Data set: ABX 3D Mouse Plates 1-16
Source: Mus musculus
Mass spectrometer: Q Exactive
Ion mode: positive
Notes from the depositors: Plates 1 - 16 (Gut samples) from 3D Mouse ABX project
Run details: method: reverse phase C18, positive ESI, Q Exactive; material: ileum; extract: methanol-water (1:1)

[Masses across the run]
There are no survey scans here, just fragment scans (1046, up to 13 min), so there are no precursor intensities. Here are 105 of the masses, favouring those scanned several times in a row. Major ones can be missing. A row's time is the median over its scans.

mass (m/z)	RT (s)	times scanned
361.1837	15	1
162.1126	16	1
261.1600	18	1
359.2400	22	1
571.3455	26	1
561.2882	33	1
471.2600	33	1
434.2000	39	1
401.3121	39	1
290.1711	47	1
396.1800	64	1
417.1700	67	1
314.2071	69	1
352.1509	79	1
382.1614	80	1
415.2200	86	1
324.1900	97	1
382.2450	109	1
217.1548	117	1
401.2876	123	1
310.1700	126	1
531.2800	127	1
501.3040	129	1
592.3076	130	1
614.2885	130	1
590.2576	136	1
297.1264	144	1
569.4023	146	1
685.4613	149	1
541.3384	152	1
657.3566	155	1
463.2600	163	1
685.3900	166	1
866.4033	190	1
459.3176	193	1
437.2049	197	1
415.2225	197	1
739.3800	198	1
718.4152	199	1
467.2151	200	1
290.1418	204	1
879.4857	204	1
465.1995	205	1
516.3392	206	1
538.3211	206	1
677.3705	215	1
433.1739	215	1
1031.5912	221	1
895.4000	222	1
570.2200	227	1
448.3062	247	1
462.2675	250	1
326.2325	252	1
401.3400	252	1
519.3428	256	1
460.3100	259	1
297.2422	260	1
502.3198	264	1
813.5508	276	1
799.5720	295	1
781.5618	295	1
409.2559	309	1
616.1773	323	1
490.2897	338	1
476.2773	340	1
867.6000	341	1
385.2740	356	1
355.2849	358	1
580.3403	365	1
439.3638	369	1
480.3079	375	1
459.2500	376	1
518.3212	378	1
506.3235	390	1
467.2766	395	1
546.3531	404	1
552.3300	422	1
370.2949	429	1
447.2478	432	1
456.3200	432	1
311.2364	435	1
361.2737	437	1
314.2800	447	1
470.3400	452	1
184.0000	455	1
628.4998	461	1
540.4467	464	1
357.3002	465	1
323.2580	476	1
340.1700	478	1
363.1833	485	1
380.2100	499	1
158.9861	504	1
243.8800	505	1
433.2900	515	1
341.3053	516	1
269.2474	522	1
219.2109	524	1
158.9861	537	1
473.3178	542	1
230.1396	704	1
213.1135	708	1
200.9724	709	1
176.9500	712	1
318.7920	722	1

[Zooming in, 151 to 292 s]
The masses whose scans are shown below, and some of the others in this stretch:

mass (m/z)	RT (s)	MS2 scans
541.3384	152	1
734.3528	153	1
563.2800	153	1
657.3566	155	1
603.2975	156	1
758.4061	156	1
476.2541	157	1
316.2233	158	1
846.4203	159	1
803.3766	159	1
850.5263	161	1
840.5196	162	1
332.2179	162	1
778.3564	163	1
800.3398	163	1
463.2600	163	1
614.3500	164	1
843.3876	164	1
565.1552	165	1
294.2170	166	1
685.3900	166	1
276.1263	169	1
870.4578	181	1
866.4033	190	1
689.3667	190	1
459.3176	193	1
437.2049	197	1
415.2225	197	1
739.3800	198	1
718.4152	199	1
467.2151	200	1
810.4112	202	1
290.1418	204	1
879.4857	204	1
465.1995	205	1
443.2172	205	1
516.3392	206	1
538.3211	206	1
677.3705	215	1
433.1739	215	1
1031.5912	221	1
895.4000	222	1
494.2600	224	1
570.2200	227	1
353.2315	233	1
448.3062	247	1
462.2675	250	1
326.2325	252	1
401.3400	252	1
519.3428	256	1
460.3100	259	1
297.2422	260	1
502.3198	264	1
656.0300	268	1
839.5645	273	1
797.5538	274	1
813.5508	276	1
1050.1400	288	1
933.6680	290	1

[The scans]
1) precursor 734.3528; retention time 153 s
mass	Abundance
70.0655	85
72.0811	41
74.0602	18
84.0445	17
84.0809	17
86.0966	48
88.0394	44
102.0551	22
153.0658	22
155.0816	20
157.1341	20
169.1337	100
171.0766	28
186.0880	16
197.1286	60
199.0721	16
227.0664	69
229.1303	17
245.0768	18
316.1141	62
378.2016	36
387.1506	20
Ion C30H52N7O14+, likely [M+H]+ of C30H51N7O14; structure open. This scan alone may not settle the call. Estimated probability 0.75.
Peak assignments: 70.0655: C4H8N+; 72.0811: C4H10N+; 74.0602: C3H8NO+; 84.0445: C4H6NO+; 84.0809: C5H10N+; 86.0966: C5H12N+; 88.0394: C3H6NO2+; 102.0551: C4H8NO2+; 153.0658: C7H9N2O2+; 155.0816: C7H11N2O2+; 157.1341: C8H17N2O+; 169.1337: C9H17N2O+; 171.0766: C7H11N2O3+; 186.0880: C7H12N3O3+; 197.1286: C10H17N2O2+; 227.0664: C9H11N2O5+; 229.1303: C9H17N4O3+; 245.0768: C9H13N2O6+; 316.1141: C12H18N3O7+

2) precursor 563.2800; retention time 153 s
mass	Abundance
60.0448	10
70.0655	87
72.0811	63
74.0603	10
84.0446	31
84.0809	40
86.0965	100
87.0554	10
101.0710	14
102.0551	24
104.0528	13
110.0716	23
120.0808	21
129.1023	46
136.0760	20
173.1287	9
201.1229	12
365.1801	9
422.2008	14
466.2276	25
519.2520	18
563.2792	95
Ion formula probably C24H40N6NaO8+. Estimated probability 0.65.
Peak assignments: 60.0448: C2H6NO+; 70.0655: C4H8N+; 72.0811: C4H10N+; 74.0603: C3H8NO+; 84.0446: C4H6NO+; 84.0809: C5H10N+; 86.0965: C5H12N+; 87.0554: C3H7N2O+; 101.0710: C4H9N2O+; 102.0551: C4H8NO2+; 110.0716: C5H8N3+; 120.0808: C8H10N+; 136.0760: C8H10NO+; 173.1287: C8H17N2O2+; 201.1229: C9H17N2O3+; 365.1801: C15H26N4NaO5+; 422.2008: C17H29N5NaO6+; 466.2276: C19H33N5NaO7+; 563.2792: C24H40N6NaO8+ (precursor)

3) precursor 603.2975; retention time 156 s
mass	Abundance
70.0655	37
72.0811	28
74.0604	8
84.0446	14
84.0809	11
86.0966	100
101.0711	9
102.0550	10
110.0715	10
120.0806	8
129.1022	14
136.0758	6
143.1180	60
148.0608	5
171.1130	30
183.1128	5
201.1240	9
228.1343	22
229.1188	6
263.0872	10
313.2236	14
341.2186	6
Ion formula probably C25H43N6O11+. Estimated probability 0.71.
Peak assignments: 70.0655: C4H8N+; 72.0811: C4H10N+; 74.0604: C3H8NO+; 84.0446: C4H6NO+; 84.0809: C5H10N+; 86.0966: C5H12N+; 101.0711: C4H9N2O+; 102.0550: C4H8NO2+; 110.0715: C5H8N3+; 120.0806: C8H10N+; 136.0758: C8H10NO+; 143.1180: C7H15N2O+; 148.0608: C5H10NO4+; 171.1130: C8H15N2O2+; 183.1128: C9H15N2O2+; 201.1240: C9H17N2O3+; 228.1343: C10H18N3O3+; 229.1188: C10H17N2O4+; 263.0872: C9H15N2O7+; 313.2236: C15H29N4O3+

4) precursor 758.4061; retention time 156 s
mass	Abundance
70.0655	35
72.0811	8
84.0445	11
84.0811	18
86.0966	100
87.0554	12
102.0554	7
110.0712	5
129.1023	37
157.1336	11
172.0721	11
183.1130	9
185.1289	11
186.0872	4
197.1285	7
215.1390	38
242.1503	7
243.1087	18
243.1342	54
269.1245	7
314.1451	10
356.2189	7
Ion formula probably C32H56N9O12+. Estimated probability 0.85.
Peak assignments: 70.0655: C4H8N+; 72.0811: C4H10N+; 84.0445: C4H6NO+; 84.0811: C5H10N+; 86.0966: C5H12N+; 87.0554: C3H7N2O+; 102.0554: C4H8NO2+; 110.0712: C5H8N3+; 157.1336: C8H17N2O+; 172.0721: C6H10N3O3+; 183.1130: C9H15N2O2+; 185.1289: C9H17N2O2+; 186.0872: C7H12N3O3+; 197.1285: C10H17N2O2+; 215.1390: C10H19N2O3+; 242.1503: C11H20N3O3+; 243.1087: C9H15N4O4+; 243.1342: C11H19N2O4+

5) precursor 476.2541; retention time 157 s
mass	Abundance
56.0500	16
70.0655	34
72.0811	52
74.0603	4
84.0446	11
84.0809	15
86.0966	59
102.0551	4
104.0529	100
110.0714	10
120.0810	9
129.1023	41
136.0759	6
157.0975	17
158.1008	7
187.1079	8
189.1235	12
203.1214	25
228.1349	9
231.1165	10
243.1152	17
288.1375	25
Ion formula probably C20H38N5O6S+. Estimated probability 0.55.
Peak assignments: 56.0500: C3H6N+; 70.0655: C4H8N+; 72.0811: C4H10N+; 74.0603: C3H8NO+; 84.0446: C4H6NO+; 84.0809: C5H10N+; 86.0966: C5H12N+; 102.0551: C4H8NO2+; 104.0529: C4H10NS+; 110.0714: C5H8N3+; 120.0810: C8H10N+; 136.0759: C8H10NO+; 157.0975: C7H13N2O2+; 187.1079: C8H15N2O3+; 189.1235: C8H17N2O3+; 203.1214: C9H19N2OS+; 228.1349: C10H18N3O3+; 243.1152: C9H17N5OS+•; 288.1375: C12H22N3O3S+

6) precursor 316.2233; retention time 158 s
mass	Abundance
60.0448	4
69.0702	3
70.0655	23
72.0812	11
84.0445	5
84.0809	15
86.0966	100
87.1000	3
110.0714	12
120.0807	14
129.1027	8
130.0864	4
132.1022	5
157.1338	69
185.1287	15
[M+H]+ of C15H29N3O4; a weak lead is Ala-Leu-Ile, CCC(C)C(NC(=O)C(CC(C)C)NC(=O)C(C)N)C(=O)O or something close to it. Estimated probability 0.51.
Peak assignments: 70.0655: C4H8N+; 72.0812: C4H10N+; 84.0445: C4H6NO+; 84.0809: C5H10N+; 86.0966: C5H12N+; 110.0714: C5H8N3+; 120.0807: C8H10N+; 132.1022: C6H14NO2+; 157.1338: C8H17N2O+; 185.1287: C9H17N2O2+

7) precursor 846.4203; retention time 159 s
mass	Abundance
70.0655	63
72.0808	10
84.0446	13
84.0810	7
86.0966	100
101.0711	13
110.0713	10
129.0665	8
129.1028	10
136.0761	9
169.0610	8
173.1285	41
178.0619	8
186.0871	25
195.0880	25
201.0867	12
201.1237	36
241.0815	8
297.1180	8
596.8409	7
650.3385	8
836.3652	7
Ion C35H60N9O15+, likely [M+H]+ of C35H59N9O15; structure open. Estimated probability 0.83. Likely class: Carboxylic acids and derivatives.
Peak assignments: 70.0655: C4H8N+; 72.0808: C4H10N+; 84.0446: C4H6NO+; 84.0810: C5H10N+; 86.0966: C5H12N+; 101.0711: C4H9N2O+; 110.0713: C5H8N3+; 129.0665: C5H9N2O2+; 136.0761: C8H10NO+; 169.0610: C7H9N2O3+; 173.1285: C8H17N2O2+; 178.0619: C8H8N3O2+; 186.0871: C7H12N3O3+; 195.0880: C8H11N4O2+; 201.0867: C8H13N2O4+; 201.1237: C9H17N2O3+; 241.0815: C10H13N2O5+; 297.1180: C11H21O9+

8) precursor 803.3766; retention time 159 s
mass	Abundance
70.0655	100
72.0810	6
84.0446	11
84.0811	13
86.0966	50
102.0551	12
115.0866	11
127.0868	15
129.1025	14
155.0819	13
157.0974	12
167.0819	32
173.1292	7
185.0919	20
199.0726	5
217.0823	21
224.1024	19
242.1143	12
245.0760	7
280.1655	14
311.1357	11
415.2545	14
Ion formula probably C33H55N8O15+. Estimated probability 0.88. Likely class: Polypeptides.
Peak assignments: 70.0655: C4H8N+; 72.0810: C4H10N+; 84.0446: C4H6NO+; 84.0811: C5H10N+; 86.0966: C5H12N+; 102.0551: C4H8NO2+; 115.0866: C5H11N2O+; 127.0868: C6H11N2O+; 155.0819: C7H11N2O2+; 157.0974: C7H13N2O2+; 167.0819: C8H11N2O2+; 173.1292: C8H17N2O2+; 185.0919: C8H13N2O3+; 199.0726: C9H7N6+; 217.0823: C8H13N2O5+; 224.1024: C10H14N3O3+; 280.1655: C14H22N3O3+

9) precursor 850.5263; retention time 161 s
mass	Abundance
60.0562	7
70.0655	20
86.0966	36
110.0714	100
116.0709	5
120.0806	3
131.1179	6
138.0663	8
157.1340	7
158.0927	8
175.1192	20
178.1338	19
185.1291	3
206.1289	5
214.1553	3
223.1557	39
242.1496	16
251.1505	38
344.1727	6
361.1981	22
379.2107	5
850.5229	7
Low-mass fragments fit 158.0927 C6H12N3O2+, 157.1340 C8H17N2O+, 138.0663 C6H8N3O+, 131.1179 C6H15N2O+, 116.0709 C5H10NO2+, 110.0714 C5H8N3+, 86.0966 C5H12N+, 70.0655 C4H8N+. Commonly read as 110.0714 (histidine immonium), 86.0966 (leucine or isoleucine immonium), 70.0655 (proline immonium), though other structures fit. No formula scored well. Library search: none.

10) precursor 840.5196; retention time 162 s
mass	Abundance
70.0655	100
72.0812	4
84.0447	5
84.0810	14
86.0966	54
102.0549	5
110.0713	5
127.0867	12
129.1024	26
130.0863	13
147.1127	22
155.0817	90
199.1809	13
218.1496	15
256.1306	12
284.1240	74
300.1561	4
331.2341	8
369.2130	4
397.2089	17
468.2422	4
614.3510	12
Ion C39H70N9O11+, likely [M+H]+ of C39H69N9O11; structure open. Estimated probability 0.75.
Peak assignments: 70.0655: C4H8N+; 72.0812: C4H10N+; 84.0447: C4H6NO+; 84.0810: C5H10N+; 86.0966: C5H12N+; 102.0549: C4H8NO2+; 110.0713: C5H8N3+; 127.0867: C6H11N2O+; 130.0863: C6H12NO2+; 147.1127: C6H15N2O2+; 155.0817: C7H11N2O2+; 199.1809: C11H23N2O+; 218.1496: C9H20N3O3+; 256.1306: C12H14N7+; 284.1240: C12H18N3O5+; 331.2341: C15H31N4O4+; 614.3510: C27H48N7O9+

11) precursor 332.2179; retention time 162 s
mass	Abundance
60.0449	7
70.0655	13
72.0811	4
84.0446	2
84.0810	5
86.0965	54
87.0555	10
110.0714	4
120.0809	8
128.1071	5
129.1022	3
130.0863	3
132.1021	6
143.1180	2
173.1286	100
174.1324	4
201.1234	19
Ion C15H30N3O5+, likely [M+H]+ of C15H29N3O5; structure open. Estimated probability 0.98. Likely class: Carboxylic acids and derivatives.
Peak assignments: 60.0449: C2H6NO+; 70.0655: C4H8N+; 84.0810: C5H10N+; 86.0965: C5H12N+; 87.0555: C3H7N2O+; 120.0809: C8H10N+; 128.1071: C7H14NO+; 132.1021: C6H14NO2+; 173.1286: C8H17N2O2+; 201.1234: C9H17N2O3+
Ranked candidates for C15H29N3O5 [M+H]+: Ser-Ile-Ile, CCC(C)C(NC(=O)C(NC(=O)C(N)CO)C(C)CC)C(=O)O, p=0.16; Ser-Ile-Leu, CCC(C)C(NC(=O)C(N)CO)C(=O)NC(CC(C)C)C(=O)O, p=0.10; Ser-Leu-Leu, CC(C)CC(NC(=O)C(CC(C)C)NC(=O)C(N)CO)C(=O)O, p=0.04; Ser-Leu-Ile, CCC(C)C(NC(=O)C(CC(C)C)NC(=O)C(N)CO)C(=O)O, p=0.04; something else, p=0.66

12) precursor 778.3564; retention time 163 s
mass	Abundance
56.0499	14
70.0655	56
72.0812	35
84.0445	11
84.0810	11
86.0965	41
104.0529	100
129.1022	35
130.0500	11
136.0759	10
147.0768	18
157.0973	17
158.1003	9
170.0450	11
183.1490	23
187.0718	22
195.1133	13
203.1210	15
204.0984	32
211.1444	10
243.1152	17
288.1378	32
Low-mass fragments fit 170.0450 C7H8NO4+, 157.0973 C7H13N2O2+, 147.0768 C5H11N2O3+, 136.0759 C8H10NO+, 130.0500 C5H8NO3+, 86.0965 C5H12N+, 84.0810 C5H10N+, 84.0445 C4H6NO+, 72.0812 C4H10N+, 70.0655 C4H8N+, 56.0499 C3H6N+. Commonly read as 86.0965 (leucine or isoleucine immonium), 70.0655 (proline immonium), though other structures fit. No formula scored well. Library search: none.

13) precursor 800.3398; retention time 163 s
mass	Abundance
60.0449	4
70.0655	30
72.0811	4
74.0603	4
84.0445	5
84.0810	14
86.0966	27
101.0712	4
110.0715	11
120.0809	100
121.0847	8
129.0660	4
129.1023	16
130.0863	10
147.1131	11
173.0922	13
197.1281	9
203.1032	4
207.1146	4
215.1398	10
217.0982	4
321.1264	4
Low-mass fragments fit 173.0922 C7H13N2O3+, 147.1131 C6H15N2O2+, 130.0863 C6H12NO2+, 120.0809 C8H10N+, 110.0715 C5H8N3+, 86.0966 C5H12N+, 84.0810 C5H10N+, 70.0655 C4H8N+. Commonly read as 120.0809 (phenylalanine immonium), 86.0966 (leucine or isoleucine immonium), 70.0655 (proline immonium), though other structures fit. No formula scored well. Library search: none.

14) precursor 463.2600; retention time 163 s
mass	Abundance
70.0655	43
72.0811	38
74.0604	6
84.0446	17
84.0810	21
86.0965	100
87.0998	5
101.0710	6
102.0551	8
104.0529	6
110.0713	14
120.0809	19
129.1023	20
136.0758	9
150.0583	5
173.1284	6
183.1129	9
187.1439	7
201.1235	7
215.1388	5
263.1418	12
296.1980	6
Ion C20H39N4O6S+, likely [M+H]+ of C20H38N4O6S; structure open. Estimated probability 0.79.
Peak assignments: 70.0655: C4H8N+; 72.0811: C4H10N+; 74.0604: C3H8NO+; 84.0446: C4H6NO+; 84.0810: C5H10N+; 86.0965: C5H12N+; 101.0710: C4H9N2O+; 102.0551: C4H8NO2+; 104.0529: C4H10NS+; 110.0713: C5H8N3+; 120.0809: C8H10N+; 136.0758: C8H10NO+; 150.0583: C5H12NO2S+; 173.1284: C8H17N2O2+; 183.1129: C9H15N2O2+; 187.1439: C9H19N2O2+; 201.1235: C9H17N2O3+; 215.1388: C10H19N2O3+; 263.1418: C11H23N2O3S+; 296.1980: C15H26N3O3+

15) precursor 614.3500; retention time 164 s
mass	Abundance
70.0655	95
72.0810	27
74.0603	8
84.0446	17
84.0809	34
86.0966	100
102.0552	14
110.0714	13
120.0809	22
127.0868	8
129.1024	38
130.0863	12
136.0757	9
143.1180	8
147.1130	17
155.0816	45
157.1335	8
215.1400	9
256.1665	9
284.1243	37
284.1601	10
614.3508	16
Ion formula probably C27H48N7O9+. Estimated probability 0.70.
Peak assignments: 70.0655: C4H8N+; 72.0810: C4H10N+; 74.0603: C3H8NO+; 84.0446: C4H6NO+; 84.0809: C5H10N+; 86.0966: C5H12N+; 102.0552: C4H8NO2+; 110.0714: C5H8N3+; 120.0809: C8H10N+; 127.0868: C6H11N2O+; 130.0863: C6H12NO2+; 136.0757: C8H10NO+; 143.1180: C7H15N2O+; 147.1130: C6H15N2O2+; 155.0816: C7H11N2O2+; 157.1335: C8H17N2O+; 215.1400: C10H19N2O3+; 256.1665: C12H22N3O3+; 284.1243: C12H18N3O5+; 284.1601: C13H22N3O4+; 614.3508: C27H48N7O9+ (precursor)

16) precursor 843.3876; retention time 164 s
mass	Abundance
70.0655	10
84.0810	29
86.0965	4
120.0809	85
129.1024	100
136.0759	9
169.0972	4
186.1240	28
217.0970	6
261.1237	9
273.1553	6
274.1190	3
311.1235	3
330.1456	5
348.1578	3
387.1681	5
Ion formula probably C39H55N8O13+. Estimated probability 0.83. Likely class: Polypeptides.
Peak assignments: 70.0655: C4H8N+; 84.0810: C5H10N+; 86.0965: C5H12N+; 120.0809: C8H10N+; 136.0759: C8H10NO+; 186.1240: C8H16N3O2+; 217.0970: C12H13N2O2+; 261.1237: C14H17N2O3+; 273.1553: C11H21N4O4+

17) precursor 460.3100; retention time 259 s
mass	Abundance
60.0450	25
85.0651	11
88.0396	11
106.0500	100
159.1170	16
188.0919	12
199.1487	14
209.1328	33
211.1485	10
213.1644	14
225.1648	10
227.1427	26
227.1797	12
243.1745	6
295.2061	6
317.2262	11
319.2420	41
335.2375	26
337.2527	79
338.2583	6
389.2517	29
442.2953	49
Low-mass fragments fit 159.1170 C12H15+, 106.0500 C3H8NO3+, 88.0396 C3H6NO2+, 85.0651 C5H9O+, 60.0450 C2H6NO+. No formula scored well. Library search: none.

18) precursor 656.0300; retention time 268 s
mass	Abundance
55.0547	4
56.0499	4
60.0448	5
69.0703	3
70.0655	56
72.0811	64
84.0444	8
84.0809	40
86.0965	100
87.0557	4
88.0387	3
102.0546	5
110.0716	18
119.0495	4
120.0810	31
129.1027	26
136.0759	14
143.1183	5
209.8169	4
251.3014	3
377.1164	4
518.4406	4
Low-mass fragments fit 136.0759 C8H10NO+, 120.0810 C8H10N+, 110.0716 C5H8N3+, 102.0546 C4H8NO2+, 86.0965 C5H12N+, 84.0809 C5H10N+, 84.0444 C4H6NO+, 72.0811 C4H10N+, 70.0655 C4H8N+, 60.0448 C2H6NO+. Commonly read as 120.0810 (phenylalanine immonium), 110.0716 (histidine immonium), 86.0965 (leucine or isoleucine immonium), though other structures fit. No formula scored well. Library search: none.

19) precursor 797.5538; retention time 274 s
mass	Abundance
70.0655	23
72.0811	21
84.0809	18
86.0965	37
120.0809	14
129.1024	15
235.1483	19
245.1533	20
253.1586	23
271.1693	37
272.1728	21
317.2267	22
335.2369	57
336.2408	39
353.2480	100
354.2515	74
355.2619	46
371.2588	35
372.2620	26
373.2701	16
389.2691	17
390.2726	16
Low-mass fragments fit 120.0809 C8H10N+, 86.0965 C5H12N+, 84.0809 C5H10N+, 72.0811 C4H10N+, 70.0655 C4H8N+. Commonly read as 86.0965 (leucine or isoleucine immonium), 84.0809 (lysine or pipecolate immonium), 70.0655 (proline immonium), though other structures fit. No formula scored well. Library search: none.

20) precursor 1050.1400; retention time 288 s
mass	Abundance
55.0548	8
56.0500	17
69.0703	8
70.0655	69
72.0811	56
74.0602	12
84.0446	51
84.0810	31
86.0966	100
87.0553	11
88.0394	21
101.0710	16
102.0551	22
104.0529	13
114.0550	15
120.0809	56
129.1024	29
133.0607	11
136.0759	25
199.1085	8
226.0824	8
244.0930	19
Low-mass fragments fit 136.0759 C8H10NO+, 120.0809 C8H10N+, 114.0550 C5H8NO2+, 102.0551 C4H8NO2+, 101.0710 C4H9N2O+, 88.0394 C3H6NO2+, 87.0553 C3H7N2O+, 86.0966 C5H12N+, 84.0810 C5H10N+, 84.0446 C4H6NO+, 74.0602 C3H8NO+, 72.0811 C4H10N+, 70.0655 C4H8N+, 69.0703 C5H9+, 56.0500 C3H6N+, 55.0548 C4H7+. Commonly read as 136.0759 (tyrosine immonium), 120.0809 (phenylalanine immonium), 86.0966 (leucine or isoleucine immonium), though other structures fit. No formula scored well. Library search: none.

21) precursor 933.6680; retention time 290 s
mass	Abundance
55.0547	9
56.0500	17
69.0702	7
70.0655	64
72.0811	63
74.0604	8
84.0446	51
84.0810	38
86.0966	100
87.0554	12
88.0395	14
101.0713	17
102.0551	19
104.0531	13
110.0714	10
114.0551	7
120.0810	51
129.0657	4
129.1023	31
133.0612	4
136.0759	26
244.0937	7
Low-mass fragments fit 136.0759 C8H10NO+, 120.0810 C8H10N+, 114.0551 C5H8NO2+, 110.0714 C5H8N3+, 102.0551 C4H8NO2+, 101.0713 C4H9N2O+, 88.0395 C3H6NO2+, 87.0554 C3H7N2O+, 86.0966 C5H12N+, 84.0810 C5H10N+, 84.0446 C4H6NO+, 74.0604 C3H8NO+, 72.0811 C4H10N+, 70.0655 C4H8N+, 69.0702 C5H9+, 56.0500 C3H6N+, 55.0547 C4H7+. Commonly read as 136.0759 (tyrosine immonium), 120.0810 (phenylalanine immonium), 86.0966 (leucine or isoleucine immonium), though other structures fit. No formula scored well. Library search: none.

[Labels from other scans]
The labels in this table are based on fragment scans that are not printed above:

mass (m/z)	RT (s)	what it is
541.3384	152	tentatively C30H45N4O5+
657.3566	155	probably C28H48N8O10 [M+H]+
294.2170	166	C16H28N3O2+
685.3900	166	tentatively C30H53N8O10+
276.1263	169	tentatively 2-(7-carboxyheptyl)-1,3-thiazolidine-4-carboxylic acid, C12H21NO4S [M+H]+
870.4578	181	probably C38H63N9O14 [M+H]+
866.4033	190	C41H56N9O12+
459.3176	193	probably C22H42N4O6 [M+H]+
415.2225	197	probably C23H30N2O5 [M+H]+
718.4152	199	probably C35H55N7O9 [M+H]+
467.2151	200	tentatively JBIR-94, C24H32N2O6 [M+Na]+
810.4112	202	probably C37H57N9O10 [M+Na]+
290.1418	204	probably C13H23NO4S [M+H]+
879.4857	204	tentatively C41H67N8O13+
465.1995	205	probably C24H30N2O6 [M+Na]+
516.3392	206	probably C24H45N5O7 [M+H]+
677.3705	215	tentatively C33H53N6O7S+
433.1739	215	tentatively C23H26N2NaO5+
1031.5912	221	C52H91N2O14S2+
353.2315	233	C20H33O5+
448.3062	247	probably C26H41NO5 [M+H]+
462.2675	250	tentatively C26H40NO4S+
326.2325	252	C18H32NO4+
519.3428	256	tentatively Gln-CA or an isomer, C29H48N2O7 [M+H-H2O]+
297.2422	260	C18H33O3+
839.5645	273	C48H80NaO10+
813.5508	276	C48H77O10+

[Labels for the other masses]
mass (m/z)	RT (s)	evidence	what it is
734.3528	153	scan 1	probably C30H51N7O14 [M+H]+
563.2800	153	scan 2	tentatively C24H40N6NaO8+
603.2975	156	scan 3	tentatively C25H43N6O11+
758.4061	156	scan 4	tentatively C32H56N9O12+
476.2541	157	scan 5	tentatively C20H38N5O6S+
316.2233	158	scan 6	tentatively Ala-Leu-Ile or an isomer, C15H29N3O4 [M+H]+
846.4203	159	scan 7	probably C35H59N9O15 [M+H]+
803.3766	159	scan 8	tentatively C33H55N8O15+
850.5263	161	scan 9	not assigned
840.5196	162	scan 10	probably C39H69N9O11 [M+H]+
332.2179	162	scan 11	probably C15H29N3O5 [M+H]+
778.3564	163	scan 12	not assigned
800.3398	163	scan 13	not assigned
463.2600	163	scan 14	probably C20H38N4O6S [M+H]+
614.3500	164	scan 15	tentatively C27H48N7O9+
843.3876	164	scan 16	tentatively C39H55N8O13+
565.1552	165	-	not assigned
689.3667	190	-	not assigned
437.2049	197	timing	probably [M+Na]+ of the molecule that gives 415.2225 (C23H30N2O5)
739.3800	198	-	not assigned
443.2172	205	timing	probably [M+H]+ of the molecule that gives 465.1995 (C24H30N2O6)
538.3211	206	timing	probably [M+Na]+ of the molecule that gives 516.3392 (C24H45N5O7)
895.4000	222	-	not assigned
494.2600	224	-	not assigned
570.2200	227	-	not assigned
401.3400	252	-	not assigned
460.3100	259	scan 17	not assigned
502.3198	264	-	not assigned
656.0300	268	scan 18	not assigned
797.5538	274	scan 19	not assigned
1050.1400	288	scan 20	not assigned
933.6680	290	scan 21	not assigned

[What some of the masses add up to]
- At 197 s, 2 masses probably come from one molecule, C23H30N2O5: 415.2225 [M+H]+ and 437.2049 [M+Na]+.
- At 205 s, 2 masses probably come from one molecule, C24H30N2O6: 465.1995 [M+Na]+ and 443.2172 [M+H]+.
- At 206 s, 2 masses probably come from one molecule, C24H45N5O7: 516.3392 [M+H]+ and 538.3211 [M+Na]+.